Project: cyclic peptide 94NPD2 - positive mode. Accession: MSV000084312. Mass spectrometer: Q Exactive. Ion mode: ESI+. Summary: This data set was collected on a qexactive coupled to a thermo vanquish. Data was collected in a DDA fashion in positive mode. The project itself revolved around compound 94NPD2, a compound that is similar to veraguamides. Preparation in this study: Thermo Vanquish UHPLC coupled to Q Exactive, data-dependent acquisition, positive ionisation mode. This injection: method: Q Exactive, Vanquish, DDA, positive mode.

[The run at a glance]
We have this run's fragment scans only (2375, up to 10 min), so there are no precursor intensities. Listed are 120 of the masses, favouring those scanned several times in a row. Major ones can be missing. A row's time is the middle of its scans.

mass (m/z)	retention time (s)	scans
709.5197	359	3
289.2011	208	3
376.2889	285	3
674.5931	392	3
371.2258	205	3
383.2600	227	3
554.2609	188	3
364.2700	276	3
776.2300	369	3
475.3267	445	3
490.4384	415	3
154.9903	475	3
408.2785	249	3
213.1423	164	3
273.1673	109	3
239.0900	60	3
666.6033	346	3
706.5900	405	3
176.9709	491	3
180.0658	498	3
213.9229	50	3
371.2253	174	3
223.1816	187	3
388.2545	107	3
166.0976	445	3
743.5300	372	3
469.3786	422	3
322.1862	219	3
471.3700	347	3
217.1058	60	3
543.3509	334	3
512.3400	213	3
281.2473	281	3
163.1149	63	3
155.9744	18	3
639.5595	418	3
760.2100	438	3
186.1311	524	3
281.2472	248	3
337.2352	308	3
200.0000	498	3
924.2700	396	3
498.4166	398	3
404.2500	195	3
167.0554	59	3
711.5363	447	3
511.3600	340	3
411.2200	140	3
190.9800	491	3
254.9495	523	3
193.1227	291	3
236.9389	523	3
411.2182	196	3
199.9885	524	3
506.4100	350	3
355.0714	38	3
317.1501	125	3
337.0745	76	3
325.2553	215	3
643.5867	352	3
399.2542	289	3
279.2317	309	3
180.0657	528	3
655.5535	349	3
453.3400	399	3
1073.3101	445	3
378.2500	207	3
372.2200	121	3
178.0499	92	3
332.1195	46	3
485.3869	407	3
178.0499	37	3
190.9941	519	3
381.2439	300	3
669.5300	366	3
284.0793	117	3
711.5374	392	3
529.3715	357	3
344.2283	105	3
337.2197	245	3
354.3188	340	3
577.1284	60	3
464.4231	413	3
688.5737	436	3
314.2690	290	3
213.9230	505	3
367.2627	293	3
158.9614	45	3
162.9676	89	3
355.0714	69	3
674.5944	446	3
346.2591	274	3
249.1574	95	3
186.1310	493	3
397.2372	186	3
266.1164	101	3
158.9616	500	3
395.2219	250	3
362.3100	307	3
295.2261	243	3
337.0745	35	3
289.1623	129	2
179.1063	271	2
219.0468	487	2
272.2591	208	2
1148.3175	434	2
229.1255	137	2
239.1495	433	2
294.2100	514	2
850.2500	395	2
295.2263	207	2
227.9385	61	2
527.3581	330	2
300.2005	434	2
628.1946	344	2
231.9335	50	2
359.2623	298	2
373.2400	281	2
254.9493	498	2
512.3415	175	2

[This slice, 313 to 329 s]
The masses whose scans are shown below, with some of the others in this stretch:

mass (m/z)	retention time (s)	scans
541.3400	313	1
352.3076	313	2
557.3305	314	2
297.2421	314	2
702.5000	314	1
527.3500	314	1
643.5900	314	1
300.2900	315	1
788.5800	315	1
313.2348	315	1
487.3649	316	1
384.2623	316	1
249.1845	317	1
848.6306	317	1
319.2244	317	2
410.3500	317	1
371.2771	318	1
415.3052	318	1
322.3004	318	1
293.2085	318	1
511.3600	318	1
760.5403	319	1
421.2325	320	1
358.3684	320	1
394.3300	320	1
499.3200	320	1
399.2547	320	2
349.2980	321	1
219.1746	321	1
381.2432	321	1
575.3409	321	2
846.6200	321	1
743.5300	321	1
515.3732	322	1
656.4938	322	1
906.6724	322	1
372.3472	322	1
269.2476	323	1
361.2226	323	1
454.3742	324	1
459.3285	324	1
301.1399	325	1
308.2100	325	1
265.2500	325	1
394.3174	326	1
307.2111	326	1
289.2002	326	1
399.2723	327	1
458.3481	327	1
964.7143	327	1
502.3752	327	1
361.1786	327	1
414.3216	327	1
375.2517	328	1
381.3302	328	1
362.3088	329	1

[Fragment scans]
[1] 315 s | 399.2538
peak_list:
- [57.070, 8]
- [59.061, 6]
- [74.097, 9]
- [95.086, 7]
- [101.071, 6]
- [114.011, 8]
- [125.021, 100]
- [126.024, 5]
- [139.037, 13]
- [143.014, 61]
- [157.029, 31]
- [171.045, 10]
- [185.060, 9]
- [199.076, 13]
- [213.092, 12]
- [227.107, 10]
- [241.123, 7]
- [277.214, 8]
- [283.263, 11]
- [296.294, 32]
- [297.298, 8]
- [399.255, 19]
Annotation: Low-mass fragments fit 101.071 C4H9N2O+, 95.086 C7H11+, 74.097 C4H12N+, 59.061 C2H7N2+, 57.070 C4H9+.

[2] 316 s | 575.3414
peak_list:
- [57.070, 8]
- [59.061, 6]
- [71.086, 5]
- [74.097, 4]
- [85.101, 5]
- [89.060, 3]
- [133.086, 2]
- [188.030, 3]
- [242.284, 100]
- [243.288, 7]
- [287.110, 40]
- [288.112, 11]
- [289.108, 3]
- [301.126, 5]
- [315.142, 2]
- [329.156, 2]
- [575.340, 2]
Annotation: Low-mass fragments fit 71.086 C5H11+, 59.061 C2H7N2+, 57.070 C4H9+.

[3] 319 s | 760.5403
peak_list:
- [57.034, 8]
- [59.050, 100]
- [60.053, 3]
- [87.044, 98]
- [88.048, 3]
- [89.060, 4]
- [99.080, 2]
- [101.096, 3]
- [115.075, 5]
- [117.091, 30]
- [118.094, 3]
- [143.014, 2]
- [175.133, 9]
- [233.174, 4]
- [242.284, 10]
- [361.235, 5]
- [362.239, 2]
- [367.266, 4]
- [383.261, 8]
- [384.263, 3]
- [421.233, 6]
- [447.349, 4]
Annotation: Low-mass fragments fit 87.044 C4H7O2+, 59.050 C3H7O+, 57.034 C3H5O+.

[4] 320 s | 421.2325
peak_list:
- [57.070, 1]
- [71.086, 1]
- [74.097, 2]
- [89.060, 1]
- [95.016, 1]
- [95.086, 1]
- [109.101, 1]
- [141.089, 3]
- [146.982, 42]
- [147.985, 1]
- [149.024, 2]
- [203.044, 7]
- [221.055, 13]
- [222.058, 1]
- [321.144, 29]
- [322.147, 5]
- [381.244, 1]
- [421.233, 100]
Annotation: Likely formula C18H39O7P ([M+Na]+, ion C18H39NaO7P+). (p = 0.98). Likely class: Organic phosphoric acids and derivatives.
Annotated peaks:
  m/z 421.233 C18H39NaO7P+ (precursor)
  m/z 321.144 C12H27NaO6P+
  m/z 221.055 C6H15NaO5P+
  m/z 203.044 C6H13NaO4P+
  m/z 146.982 C2H5NaO4P+
  m/z 141.089 C6H14NaO2+
Structure candidates for C18H39O7P [M+Na]+, most likely first:
  Tri(butoxyethyl)phosphate, CCCCOCCOP(=O)(OCCOCCCC)OCCOCCCC (0.17)
  other (0.83)

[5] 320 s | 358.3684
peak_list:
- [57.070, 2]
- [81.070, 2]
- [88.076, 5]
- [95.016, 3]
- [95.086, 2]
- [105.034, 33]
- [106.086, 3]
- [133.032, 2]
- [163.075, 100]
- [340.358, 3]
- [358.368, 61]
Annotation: Composition C22H48NO2+; not identified further.

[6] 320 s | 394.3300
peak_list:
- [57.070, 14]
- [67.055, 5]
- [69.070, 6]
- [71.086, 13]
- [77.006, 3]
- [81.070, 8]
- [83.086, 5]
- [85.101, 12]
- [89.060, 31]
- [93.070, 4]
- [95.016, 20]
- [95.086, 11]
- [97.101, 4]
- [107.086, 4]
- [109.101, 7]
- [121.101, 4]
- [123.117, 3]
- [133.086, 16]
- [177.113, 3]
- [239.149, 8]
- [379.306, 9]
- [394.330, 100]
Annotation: Composition C22H45NNaO3+; not identified further. This ion alone may not settle the call. (p = 0.91).
Annotated peaks:
  m/z 394.330 C22H45NNaO3+ (precursor)
  m/z 123.117 C9H15+
  m/z 121.101 C9H13+
  m/z 109.101 C8H13+
  m/z 107.086 C8H11+
  m/z 97.101 C7H13+
  m/z 95.086 C7H11+
  m/z 93.070 C7H9+
  m/z 85.101 C6H13+
  m/z 83.086 C6H11+
  m/z 81.070 C6H9+
  m/z 71.086 C5H11+
  m/z 69.070 C5H9+
  m/z 67.055 C5H7+
  m/z 57.070 C4H9+

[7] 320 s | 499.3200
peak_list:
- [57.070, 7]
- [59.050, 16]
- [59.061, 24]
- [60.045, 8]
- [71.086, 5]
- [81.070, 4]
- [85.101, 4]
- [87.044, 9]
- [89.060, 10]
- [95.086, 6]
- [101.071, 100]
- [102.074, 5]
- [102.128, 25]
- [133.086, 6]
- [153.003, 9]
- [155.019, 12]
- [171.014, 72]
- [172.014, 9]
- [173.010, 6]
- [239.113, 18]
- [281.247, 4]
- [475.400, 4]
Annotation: Low-mass fragments fit 102.128 C6H16N+, 101.071 C4H9N2O+, 95.086 C7H11+, 89.060 C4H9O2+, 87.044 C4H7O2+, 60.045 C2H6NO+, 59.061 C2H7N2+, 59.050 C3H7O+, 57.070 C4H9+.

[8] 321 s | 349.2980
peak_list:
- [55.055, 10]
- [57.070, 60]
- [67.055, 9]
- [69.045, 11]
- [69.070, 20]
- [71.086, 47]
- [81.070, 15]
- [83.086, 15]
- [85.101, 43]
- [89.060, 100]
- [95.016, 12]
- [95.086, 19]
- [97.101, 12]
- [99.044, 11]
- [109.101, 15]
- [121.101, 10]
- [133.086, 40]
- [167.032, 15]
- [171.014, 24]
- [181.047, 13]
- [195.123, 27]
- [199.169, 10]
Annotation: Tentatively 2-[2-[2-(2-undecoxyethoxy)ethoxy]ethoxy]ethanol, CCCCCCCCCCCOCCOCCOCCOCCO or a related isomer (C19H40O5, [M+H]+). (p = 0.64).
Annotated peaks:
  m/z 195.123 C8H19O5+
  m/z 121.101 C9H13+
  m/z 109.101 C8H13+
  m/z 99.044 C5H7O2+
  m/z 97.101 C7H13+
  m/z 95.086 C7H11+
  m/z 85.101 C6H13+
  m/z 83.086 C6H11+
  m/z 81.070 C6H9+
  m/z 71.086 C5H11+
  m/z 69.070 C5H9+
  m/z 67.055 C5H7+
  m/z 57.070 C4H9+
  m/z 55.055 C4H7+

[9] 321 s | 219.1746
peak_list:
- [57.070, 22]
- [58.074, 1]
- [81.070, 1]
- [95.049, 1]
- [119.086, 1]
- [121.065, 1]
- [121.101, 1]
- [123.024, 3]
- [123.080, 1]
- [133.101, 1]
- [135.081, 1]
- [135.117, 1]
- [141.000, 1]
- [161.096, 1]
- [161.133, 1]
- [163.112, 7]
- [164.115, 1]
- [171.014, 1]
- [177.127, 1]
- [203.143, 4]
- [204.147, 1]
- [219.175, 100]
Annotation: Tentatively 3,5-Di-tert-butyl-4-hydroxybenzyl alcohol, CC(C)(C)c1cc(CO)cc(C(C)(C)C)c1O (C15H24O2, [M+H-H2O]+). (p = 0.51).
Annotated peaks:
  m/z 219.175 C15H23O+ (precursor)
  m/z 203.143 C14H19O+ (loss of CH4)
  m/z 163.112 C11H15O+ (loss of C4H8)
  m/z 161.133 C12H17+ (loss of C3H6O)
  m/z 135.117 C10H15+ (loss of C5H8O)
  m/z 135.081 C9H11O+ (loss of C6H12)
  m/z 119.086 C9H11+
  m/z 95.049 C6H7O+
  m/z 57.070 C4H9+
Structure candidates, most likely first:
  3,5-Di-tert-butyl-4-hydroxybenzyl alcohol, CC(C)(C)c1cc(CO)cc(C(C)(C)C)c1O as [M+H-H2O]+ (0.51)
  C=C1C=C(C(C)(C)C)C(=O)C(C(C)(C)C)=C1 as [M+H]+ (0.05)
  other (0.44)

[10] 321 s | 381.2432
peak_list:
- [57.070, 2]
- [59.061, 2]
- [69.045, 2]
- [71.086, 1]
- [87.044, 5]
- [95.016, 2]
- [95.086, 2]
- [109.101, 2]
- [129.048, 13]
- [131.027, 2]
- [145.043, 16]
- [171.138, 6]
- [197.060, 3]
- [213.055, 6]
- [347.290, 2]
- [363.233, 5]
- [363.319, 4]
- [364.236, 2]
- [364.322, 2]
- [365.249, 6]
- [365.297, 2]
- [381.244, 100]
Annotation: Neutral losses: H2O to 363.233. Low-mass fragments fit 109.101 C8H13+, 95.086 C7H11+, 87.044 C4H7O2+, 71.086 C5H11+, 69.045 C3H5N2+, 59.061 C2H7N2+, 57.070 C4H9+. Candidate ion formulas, none certain: C17H37N2O5S+, score 0.46.

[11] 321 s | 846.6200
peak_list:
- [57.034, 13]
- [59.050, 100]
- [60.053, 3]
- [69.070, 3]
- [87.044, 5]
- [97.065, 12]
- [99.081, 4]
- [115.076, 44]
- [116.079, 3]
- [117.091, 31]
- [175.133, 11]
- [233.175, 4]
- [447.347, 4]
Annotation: Tentative composition C42H88NO15+. (p = 0.61). Likely class: Organooxygen compounds.
Annotated peaks:
  m/z 233.175 C12H25O4+
  m/z 175.133 C9H19O3+
  m/z 117.091 C6H13O2+
  m/z 115.076 C6H11O2+
  m/z 97.065 C6H9O+
  m/z 87.044 C4H7O2+
  m/z 59.050 C3H7O+
  m/z 57.034 C3H5O+
Structure candidates for C42H84O15 [M+NH4]+, most likely first:
  CC(O)COC(C)COC(C)COC(C)COC(C)COC(C)COC(C)COC(C)COC(C)COC(C)COC(C)COC(C)COC(C)COCC1CO1 (in silico) (0.07)
  CC(CO)OCC(C)OCC(C)OCC(C)OCC(C)OCC(C)OCC(C)OCC(C)OCC(C)OCC(C)OCC(C)OCC(C)OCC(C)OCC1CO1 (in silico) (0.03)
  other (0.90)

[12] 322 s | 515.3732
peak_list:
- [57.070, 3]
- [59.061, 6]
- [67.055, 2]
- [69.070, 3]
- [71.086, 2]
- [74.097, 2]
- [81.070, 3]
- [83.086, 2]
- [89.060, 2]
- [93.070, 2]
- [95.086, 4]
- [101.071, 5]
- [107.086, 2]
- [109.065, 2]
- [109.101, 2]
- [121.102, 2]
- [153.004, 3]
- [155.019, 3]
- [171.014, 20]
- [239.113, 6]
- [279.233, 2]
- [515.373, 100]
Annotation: Low-mass fragments fit 121.102 C9H13+, 109.101 C8H13+, 109.065 C7H9O+, 107.086 C8H11+, 101.071 C4H9N2O+, 95.086 C7H11+, 93.070 C7H9+, 89.060 C4H9O2+, 83.086 C6H11+, 81.070 C6H9+, 74.097 C4H12N+, 71.086 C5H11+, 69.070 C5H9+, 67.055 C5H7+, 59.061 C2H7N2+, 57.070 C4H9+.

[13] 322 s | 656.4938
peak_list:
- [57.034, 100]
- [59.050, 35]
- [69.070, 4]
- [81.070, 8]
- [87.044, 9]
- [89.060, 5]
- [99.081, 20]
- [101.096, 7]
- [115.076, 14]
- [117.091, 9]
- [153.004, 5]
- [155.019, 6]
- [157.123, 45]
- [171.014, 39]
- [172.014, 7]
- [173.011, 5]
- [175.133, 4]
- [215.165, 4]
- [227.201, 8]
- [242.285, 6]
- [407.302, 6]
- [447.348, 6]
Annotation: Likely formula C33H66O11 ([M+NH4]+, ion C33H70NO11+). (p = 0.91).
Annotated peaks:
  m/z 407.302 C21H43O7+
  m/z 242.285 C16H36N+
  m/z 227.201 C14H27O2+
  m/z 215.165 C12H23O3+
  m/z 175.133 C9H19O3+
  m/z 157.123 C9H17O2+
  m/z 117.091 C6H13O2+
  m/z 115.076 C6H11O2+
  m/z 101.096 C6H13O+
  m/z 99.081 C6H11O+
  m/z 89.060 C4H9O2+
  m/z 87.044 C4H7O2+
  m/z 81.070 C6H9+
  m/z 69.070 C5H9+
  m/z 59.050 C3H7O+
  m/z 57.034 C3H5O+
Structure candidates for C33H66O11 [M+NH4]+, most likely first:
  C=CCOCC(C)OCC(C)OCC(C)OCC(C)OCC(C)OCC(C)OCC(C)OCC(C)OCC(C)OCC(C)O (in silico) (0.10)
  C=CCOC(C)COC(C)COC(C)COC(C)COC(C)COC(C)COC(C)COC(C)COC(C)COC(C)CO (in silico) (0.08)
  CCC(C)(C)C(=O)OCC(C)OCC(C)OCC(C)OCC(C)OCC(C)OCC(C)OCC(C)OCC(C)OCC(C)O (0.03)
  C=CCOCCCOCCCOCCCOCCCOCCCOCCCOCCCOCCCOCCCOCC(C)O (0.03)
  other (0.76)

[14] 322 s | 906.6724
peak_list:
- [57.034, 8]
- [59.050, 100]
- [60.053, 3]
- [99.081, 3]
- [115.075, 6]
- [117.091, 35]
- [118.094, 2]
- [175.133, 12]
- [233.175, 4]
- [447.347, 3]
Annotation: [M+NH4]+ of C45H92O16, probably CC(O)COC(C)COC(C)COC(C)COC(C)COC(C)COC(C)COC(C)COC(C)COC(C)COC(C)COC(C)COC(C)COC(C)COC(C)CO. (p = 0.78). Likely class: Organooxygen compounds.
Annotated peaks:
  m/z 175.133 C9H19O3+
  m/z 117.091 C6H13O2+
  m/z 115.075 C6H11O2+
  m/z 59.050 C3H7O+
  m/z 57.034 C3H5O+
Structure candidates for C45H92O16 [M+NH4]+, most likely first:
  CC(O)COC(C)COC(C)COC(C)COC(C)COC(C)COC(C)COC(C)COC(C)COC(C)COC(C)COC(C)COC(C)COC(C)COC(C)CO (0.78)
  other (0.22)

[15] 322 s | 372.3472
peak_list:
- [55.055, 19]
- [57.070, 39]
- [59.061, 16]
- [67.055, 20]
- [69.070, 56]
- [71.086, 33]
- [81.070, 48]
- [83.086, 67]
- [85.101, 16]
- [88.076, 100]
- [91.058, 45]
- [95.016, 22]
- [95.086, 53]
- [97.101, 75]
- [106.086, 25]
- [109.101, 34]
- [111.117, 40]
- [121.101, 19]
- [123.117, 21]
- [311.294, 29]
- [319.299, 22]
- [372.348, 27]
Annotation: Composition C22H46NO3+; not identified further. (p = 0.99).
Annotated peaks:
  m/z 372.348 C22H46NO3+ (precursor)
  m/z 319.299 C22H39O+ (loss of 2 H2O + NH3)
  m/z 311.294 C20H39O2+ (loss of C2H7NO)
  m/z 123.117 C9H15+
  m/z 121.101 C9H13+
  m/z 111.117 C8H15+
  m/z 109.101 C8H13+
  m/z 97.101 C7H13+
  m/z 95.086 C7H11+
  m/z 85.101 C6H13+
  m/z 83.086 C6H11+
  m/z 81.070 C6H9+
  m/z 71.086 C5H11+
  m/z 69.070 C5H9+
  m/z 67.055 C5H7+
  m/z 57.070 C4H9+
  m/z 55.055 C4H7+

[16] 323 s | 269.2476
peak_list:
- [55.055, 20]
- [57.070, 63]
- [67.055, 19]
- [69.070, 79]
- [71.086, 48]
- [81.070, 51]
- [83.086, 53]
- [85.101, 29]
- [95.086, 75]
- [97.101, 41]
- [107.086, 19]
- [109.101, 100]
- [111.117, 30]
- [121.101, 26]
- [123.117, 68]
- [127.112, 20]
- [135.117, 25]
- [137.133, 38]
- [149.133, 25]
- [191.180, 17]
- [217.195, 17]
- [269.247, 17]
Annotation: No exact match. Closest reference: FA 18:1 ([M+H]+ 283.2632), shifted by -14.0157 (-CH2). Ion C17H33O2+, neutral C17H32O2. Suggests one CH2 fewer (demethylated form or lower homolog). Treat the relationship as a lead only.
Annotated peaks:
  m/z 269.247 C17H33O2+ (precursor)
  m/z 191.180 C14H23+
  m/z 137.133 C10H17+
  m/z 135.117 C10H15+
  m/z 127.112 C8H15O+
  m/z 123.117 C9H15+
  m/z 121.101 C9H13+
  m/z 111.117 C8H15+
  m/z 109.101 C8H13+
  m/z 107.086 C8H11+
  m/z 97.101 C7H13+
  m/z 95.086 C7H11+
  m/z 85.101 C6H13+
  m/z 83.086 C6H11+
  m/z 81.070 C6H9+
  m/z 71.086 C5H11+
  m/z 69.070 C5H9+
  m/z 67.055 C5H7+
  m/z 57.070 C4H9+
  m/z 55.055 C4H7+

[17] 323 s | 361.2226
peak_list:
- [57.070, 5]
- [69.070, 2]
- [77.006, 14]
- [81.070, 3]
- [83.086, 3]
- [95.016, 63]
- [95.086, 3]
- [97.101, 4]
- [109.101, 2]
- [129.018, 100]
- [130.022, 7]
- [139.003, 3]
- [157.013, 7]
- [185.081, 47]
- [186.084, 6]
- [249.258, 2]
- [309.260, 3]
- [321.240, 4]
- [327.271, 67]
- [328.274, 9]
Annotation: Likely formula C18H32O7 ([M+H]+, ion C18H33O7+). A better scan would help confirm this. (p = 0.75).
Annotated peaks:
  m/z 185.081 C9H13O4+
  m/z 157.013 C6H5O5+
  m/z 129.018 C5H5O4+
  m/z 57.070 C4H9+
Structure candidates for C18H32O7 [M+H]+, most likely first:
  Tributyl citrate, CCCCOC(=O)CC(O)(CC(=O)OCCCC)C(=O)OCCCC (0.41)
  tris(2-methylpropyl) 2-hydroxypropane-1,2,3-tricarboxylate, CC(C)COC(=O)CC(O)(CC(=O)OCC(C)C)C(=O)OCC(C)C (0.04)
  other (0.55)

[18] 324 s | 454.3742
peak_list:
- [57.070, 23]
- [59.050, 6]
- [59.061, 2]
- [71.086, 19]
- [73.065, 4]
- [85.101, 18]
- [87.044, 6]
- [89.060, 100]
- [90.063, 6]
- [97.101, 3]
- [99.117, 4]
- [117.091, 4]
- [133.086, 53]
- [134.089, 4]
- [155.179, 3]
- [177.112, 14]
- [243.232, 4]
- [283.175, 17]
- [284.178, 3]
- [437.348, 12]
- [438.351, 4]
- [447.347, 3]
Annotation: Tentatively CCCCCCCCCCCOCCOCCOCCOCCOCCOCCO or a related isomer (C23H48O7, [M+NH4]+). (p = 0.67). Likely class: Organooxygen compounds.
Annotated peaks:
  m/z 437.348 C23H49O7+ (loss of NH3)
  m/z 283.175 C12H27O7+
  m/z 177.112 C8H17O4+
  m/z 133.086 C6H13O3+
  m/z 89.060 C4H9O2+
  m/z 87.044 C4H7O2+
  m/z 85.101 C6H13+
  m/z 73.065 C4H9O+
  m/z 71.086 C5H11+
  m/z 59.050 C3H7O+
  m/z 57.070 C4H9+

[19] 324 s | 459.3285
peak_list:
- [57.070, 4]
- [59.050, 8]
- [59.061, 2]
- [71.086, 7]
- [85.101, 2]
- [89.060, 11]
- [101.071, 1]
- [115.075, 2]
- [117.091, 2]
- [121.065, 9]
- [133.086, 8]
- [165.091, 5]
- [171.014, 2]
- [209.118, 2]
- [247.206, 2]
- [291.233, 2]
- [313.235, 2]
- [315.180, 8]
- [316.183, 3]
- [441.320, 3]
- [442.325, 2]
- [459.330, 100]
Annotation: Appears at about the same time as scan 18, and the two masses fit one molecule, C23H48O7, as [M+NH4]+ there and [M+Na]+ here. Tentatively CCCCCCCCCCCOCCOCCOCCOCCOCCOCCO or a related isomer (C23H48O7, [M+Na]+). (p = 0.61). Likely class: Organooxygen compounds. This ion alone may not settle the call.
Annotated peaks:
  m/z 459.330 C23H48NaO7+ (precursor)
  m/z 441.320 C23H46NaO6+ (loss of H2O)
  m/z 313.235 C16H34NaO4+
  m/z 247.206 C17H27O+
  m/z 209.118 C12H17O3+
  m/z 165.091 C10H13O2+
  m/z 133.086 C6H13O3+
  m/z 121.065 C8H9O+
  m/z 117.091 C6H13O2+
  m/z 115.075 C6H11O2+
  m/z 89.060 C4H9O2+
  m/z 85.101 C6H13+
  m/z 71.086 C5H11+
  m/z 59.050 C3H7O+
  m/z 57.070 C4H9+

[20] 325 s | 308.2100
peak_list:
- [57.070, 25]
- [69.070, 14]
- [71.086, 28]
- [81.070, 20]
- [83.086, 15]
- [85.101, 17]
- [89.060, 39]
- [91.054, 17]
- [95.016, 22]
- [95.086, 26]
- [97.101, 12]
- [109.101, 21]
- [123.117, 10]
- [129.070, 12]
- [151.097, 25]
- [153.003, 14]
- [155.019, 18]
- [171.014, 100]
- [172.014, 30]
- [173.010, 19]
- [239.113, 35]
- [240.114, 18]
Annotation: Low-mass fragments fit 129.070 C10H9+, 123.117 C9H15+, 109.101 C8H13+, 97.101 C7H13+, 95.086 C7H11+, 91.054 C7H7+, 89.060 C4H9O2+, 85.101 C6H13+, 83.086 C6H11+, 81.070 C6H9+, 71.086 C5H11+, 69.070 C5H9+, 57.070 C4H9+.

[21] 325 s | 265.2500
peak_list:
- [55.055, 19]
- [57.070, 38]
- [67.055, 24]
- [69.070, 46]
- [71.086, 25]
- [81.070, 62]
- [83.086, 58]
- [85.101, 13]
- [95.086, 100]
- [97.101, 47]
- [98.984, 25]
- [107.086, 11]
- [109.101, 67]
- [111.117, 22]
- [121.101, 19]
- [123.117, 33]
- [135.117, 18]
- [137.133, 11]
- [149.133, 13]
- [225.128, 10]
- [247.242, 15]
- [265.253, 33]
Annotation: Low-mass fragments fit 85.101 C6H13+, 71.086 C5H11+, 57.070 C4H9+, 55.055 C4H7+. Candidate ion formulas, none certain: C16H34NaO+, score 0.12.

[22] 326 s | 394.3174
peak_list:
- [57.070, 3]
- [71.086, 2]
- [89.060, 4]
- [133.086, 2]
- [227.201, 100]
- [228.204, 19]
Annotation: Likely formula C20H40O6 ([M+NH4]+, ion C20H44NO6+). Some main peaks are unassigned, so the spectrum may be mixed.

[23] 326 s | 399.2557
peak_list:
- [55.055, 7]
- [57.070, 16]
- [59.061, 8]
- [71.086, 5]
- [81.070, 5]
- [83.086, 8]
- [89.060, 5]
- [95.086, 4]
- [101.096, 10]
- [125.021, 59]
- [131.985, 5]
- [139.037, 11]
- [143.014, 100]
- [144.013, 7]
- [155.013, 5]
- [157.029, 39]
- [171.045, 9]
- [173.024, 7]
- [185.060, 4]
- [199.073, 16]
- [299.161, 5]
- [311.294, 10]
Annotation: Low-mass fragments fit 83.086 C6H11+, 59.061 C2H7N2+, 57.070 C4H9+, 55.055 C4H7+.

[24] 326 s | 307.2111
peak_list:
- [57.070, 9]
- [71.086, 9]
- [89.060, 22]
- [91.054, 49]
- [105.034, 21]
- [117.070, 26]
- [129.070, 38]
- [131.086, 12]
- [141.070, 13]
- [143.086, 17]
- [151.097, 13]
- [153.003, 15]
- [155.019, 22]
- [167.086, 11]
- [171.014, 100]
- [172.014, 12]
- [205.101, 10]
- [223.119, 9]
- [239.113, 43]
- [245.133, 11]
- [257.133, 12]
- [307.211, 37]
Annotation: Low-mass fragments fit 131.086 C10H11+, 117.070 C9H9+, 91.054 C7H7+, 89.060 C4H9O2+, 71.086 C5H11+, 57.070 C4H9+.

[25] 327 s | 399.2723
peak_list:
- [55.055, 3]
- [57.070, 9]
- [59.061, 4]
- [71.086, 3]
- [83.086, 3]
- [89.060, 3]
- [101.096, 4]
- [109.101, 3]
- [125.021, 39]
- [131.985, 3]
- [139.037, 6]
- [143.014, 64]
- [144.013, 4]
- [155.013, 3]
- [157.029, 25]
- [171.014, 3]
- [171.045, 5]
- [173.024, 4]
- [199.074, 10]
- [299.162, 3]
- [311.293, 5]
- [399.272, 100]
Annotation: Elutes with scan 22, and the two masses fit one molecule, C20H40O6, as [M+NH4]+ there and [M+Na]+ here. So this ion is probably C20H40NaO6+.

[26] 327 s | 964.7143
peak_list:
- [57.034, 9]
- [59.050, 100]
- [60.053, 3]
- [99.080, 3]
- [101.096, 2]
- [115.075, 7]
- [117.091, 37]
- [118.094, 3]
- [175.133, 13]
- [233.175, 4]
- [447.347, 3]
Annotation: [M+NH4]+ of C48H98O17, probably CC(O)COC(C)COC(C)COC(C)COC(C)COC(C)COC(C)COC(C)COC(C)COC(C)COC(C)COC(C)COC(C)COC(C)COC(C)COC(C)CO. (p = 0.74). Likely class: Organooxygen compounds.
Annotated peaks:
  m/z 233.175 C12H25O4+
  m/z 175.133 C9H19O3+
  m/z 117.091 C6H13O2+
  m/z 115.075 C6H11O2+
  m/z 59.050 C3H7O+
  m/z 57.034 C3H5O+
Structure candidates for C48H98O17 [M+NH4]+, most likely first:
  CC(O)COC(C)COC(C)COC(C)COC(C)COC(C)COC(C)COC(C)COC(C)COC(C)COC(C)COC(C)COC(C)COC(C)COC(C)COC(C)CO (0.74)
  other (0.26)

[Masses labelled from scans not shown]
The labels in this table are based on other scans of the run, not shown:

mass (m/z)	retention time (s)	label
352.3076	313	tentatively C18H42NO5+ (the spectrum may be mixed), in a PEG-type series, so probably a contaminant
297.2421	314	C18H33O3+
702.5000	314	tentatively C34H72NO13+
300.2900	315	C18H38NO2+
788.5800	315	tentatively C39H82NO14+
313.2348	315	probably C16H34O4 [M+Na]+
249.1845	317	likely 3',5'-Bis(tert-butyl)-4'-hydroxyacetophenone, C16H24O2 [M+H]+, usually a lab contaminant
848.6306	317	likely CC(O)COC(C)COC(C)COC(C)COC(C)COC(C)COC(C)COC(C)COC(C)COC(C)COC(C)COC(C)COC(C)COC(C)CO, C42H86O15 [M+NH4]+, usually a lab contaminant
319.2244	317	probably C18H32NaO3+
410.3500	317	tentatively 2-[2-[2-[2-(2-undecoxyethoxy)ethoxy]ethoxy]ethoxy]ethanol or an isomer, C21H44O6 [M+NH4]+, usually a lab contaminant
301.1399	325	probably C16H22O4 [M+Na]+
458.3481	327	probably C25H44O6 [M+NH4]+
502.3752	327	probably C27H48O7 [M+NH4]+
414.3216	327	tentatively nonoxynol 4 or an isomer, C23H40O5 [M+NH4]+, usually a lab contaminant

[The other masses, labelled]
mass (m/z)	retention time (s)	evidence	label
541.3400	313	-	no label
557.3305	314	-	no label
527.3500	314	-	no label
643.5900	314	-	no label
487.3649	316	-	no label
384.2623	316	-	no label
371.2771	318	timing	probably [M+Na]+ of the molecule that gives 349.2980 (C19H40O5), usually a lab contaminant
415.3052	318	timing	probably [M+Na]+ of the molecule that gives 410.3500 (C21H44O6), usually a lab contaminant
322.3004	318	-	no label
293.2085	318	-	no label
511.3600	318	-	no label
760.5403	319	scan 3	no label
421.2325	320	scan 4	probably C18H39O7P [M+Na]+
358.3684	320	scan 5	probably C22H48NO2+
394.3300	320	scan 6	probably C22H45NNaO3+
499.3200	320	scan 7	no label
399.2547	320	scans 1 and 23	no label
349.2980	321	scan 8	tentatively 2-[2-[2-(2-undecoxyethoxy)ethoxy]ethoxy]ethanol or an isomer, C19H40O5 [M+H]+, usually a lab contaminant
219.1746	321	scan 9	tentatively 3,5-Di-tert-butyl-4-hydroxybenzyl alcohol, C15H24O2 [M+H-H2O]+, usually a lab contaminant
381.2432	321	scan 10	no label
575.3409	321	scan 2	no label
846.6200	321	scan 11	tentatively C42H88NO15+
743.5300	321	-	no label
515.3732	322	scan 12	no label
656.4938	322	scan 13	probably C33H66O11 [M+NH4]+
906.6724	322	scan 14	likely CC(O)COC(C)COC(C)COC(C)COC(C)COC(C)COC(C)COC(C)COC(C)COC(C)COC(C)COC(C)COC(C)COC(C)COC(C)CO, C45H92O16 [M+NH4]+, usually a lab contaminant
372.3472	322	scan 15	C22H46NO3+
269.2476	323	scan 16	probably C17H32O2 [M+H]+
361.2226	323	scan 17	probably C18H32O7 [M+H]+
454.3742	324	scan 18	tentatively CCCCCCCCCCCOCCOCCOCCOCCOCCOCCO or an isomer, C23H48O7 [M+NH4]+, usually a lab contaminant
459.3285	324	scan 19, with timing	probably [M+Na]+ of the molecule that gives 454.3742 (tentatively CCCCCCCCCCCOCCOCCOCCOCCOCCOCCO or an isomer), usually a lab contaminant
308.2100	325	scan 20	no label
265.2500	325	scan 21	no label
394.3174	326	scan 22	probably C20H40O6 [M+NH4]+ (the spectrum may be mixed)
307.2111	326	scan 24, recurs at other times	no label (perhaps background, or a peak's tail)
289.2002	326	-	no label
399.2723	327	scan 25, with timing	probably [M+Na]+ of the molecule that gives 394.3174 (C20H40O6)
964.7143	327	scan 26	likely CC(O)COC(C)COC(C)COC(C)COC(C)COC(C)COC(C)COC(C)COC(C)COC(C)COC(C)COC(C)COC(C)COC(C)COC(C)COC(C)CO, C48H98O17 [M+NH4]+, usually a lab contaminant
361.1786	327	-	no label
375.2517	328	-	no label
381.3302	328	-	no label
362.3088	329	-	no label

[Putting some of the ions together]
- At 317 s, 2 masses probably come from one molecule, tentatively 2-[2-[2-[2-(2-undecoxyethoxy)ethoxy]ethoxy]ethoxy]ethanol or an isomer (C21H44O6), usually a lab contaminant: 410.3500 [M+NH4]+ and 415.3052 [M+Na]+.
- At 321 s, 2 masses probably come from one molecule, tentatively 2-[2-[2-(2-undecoxyethoxy)ethoxy]ethoxy]ethanol or an isomer (C19H40O5), usually a lab contaminant: 349.2980 [M+H]+ and 371.2771 [M+Na]+.
- At 324 s, 2 masses probably come from one molecule, tentatively CCCCCCCCCCCOCCOCCOCCOCCOCCOCCO or an isomer (C23H48O7), usually a lab contaminant: 454.3742 [M+NH4]+ and 459.3285 [M+Na]+.
- At 326 s, 2 masses probably come from one molecule, C20H40O6: 394.3174 [M+NH4]+ and 399.2723 [M+Na]+.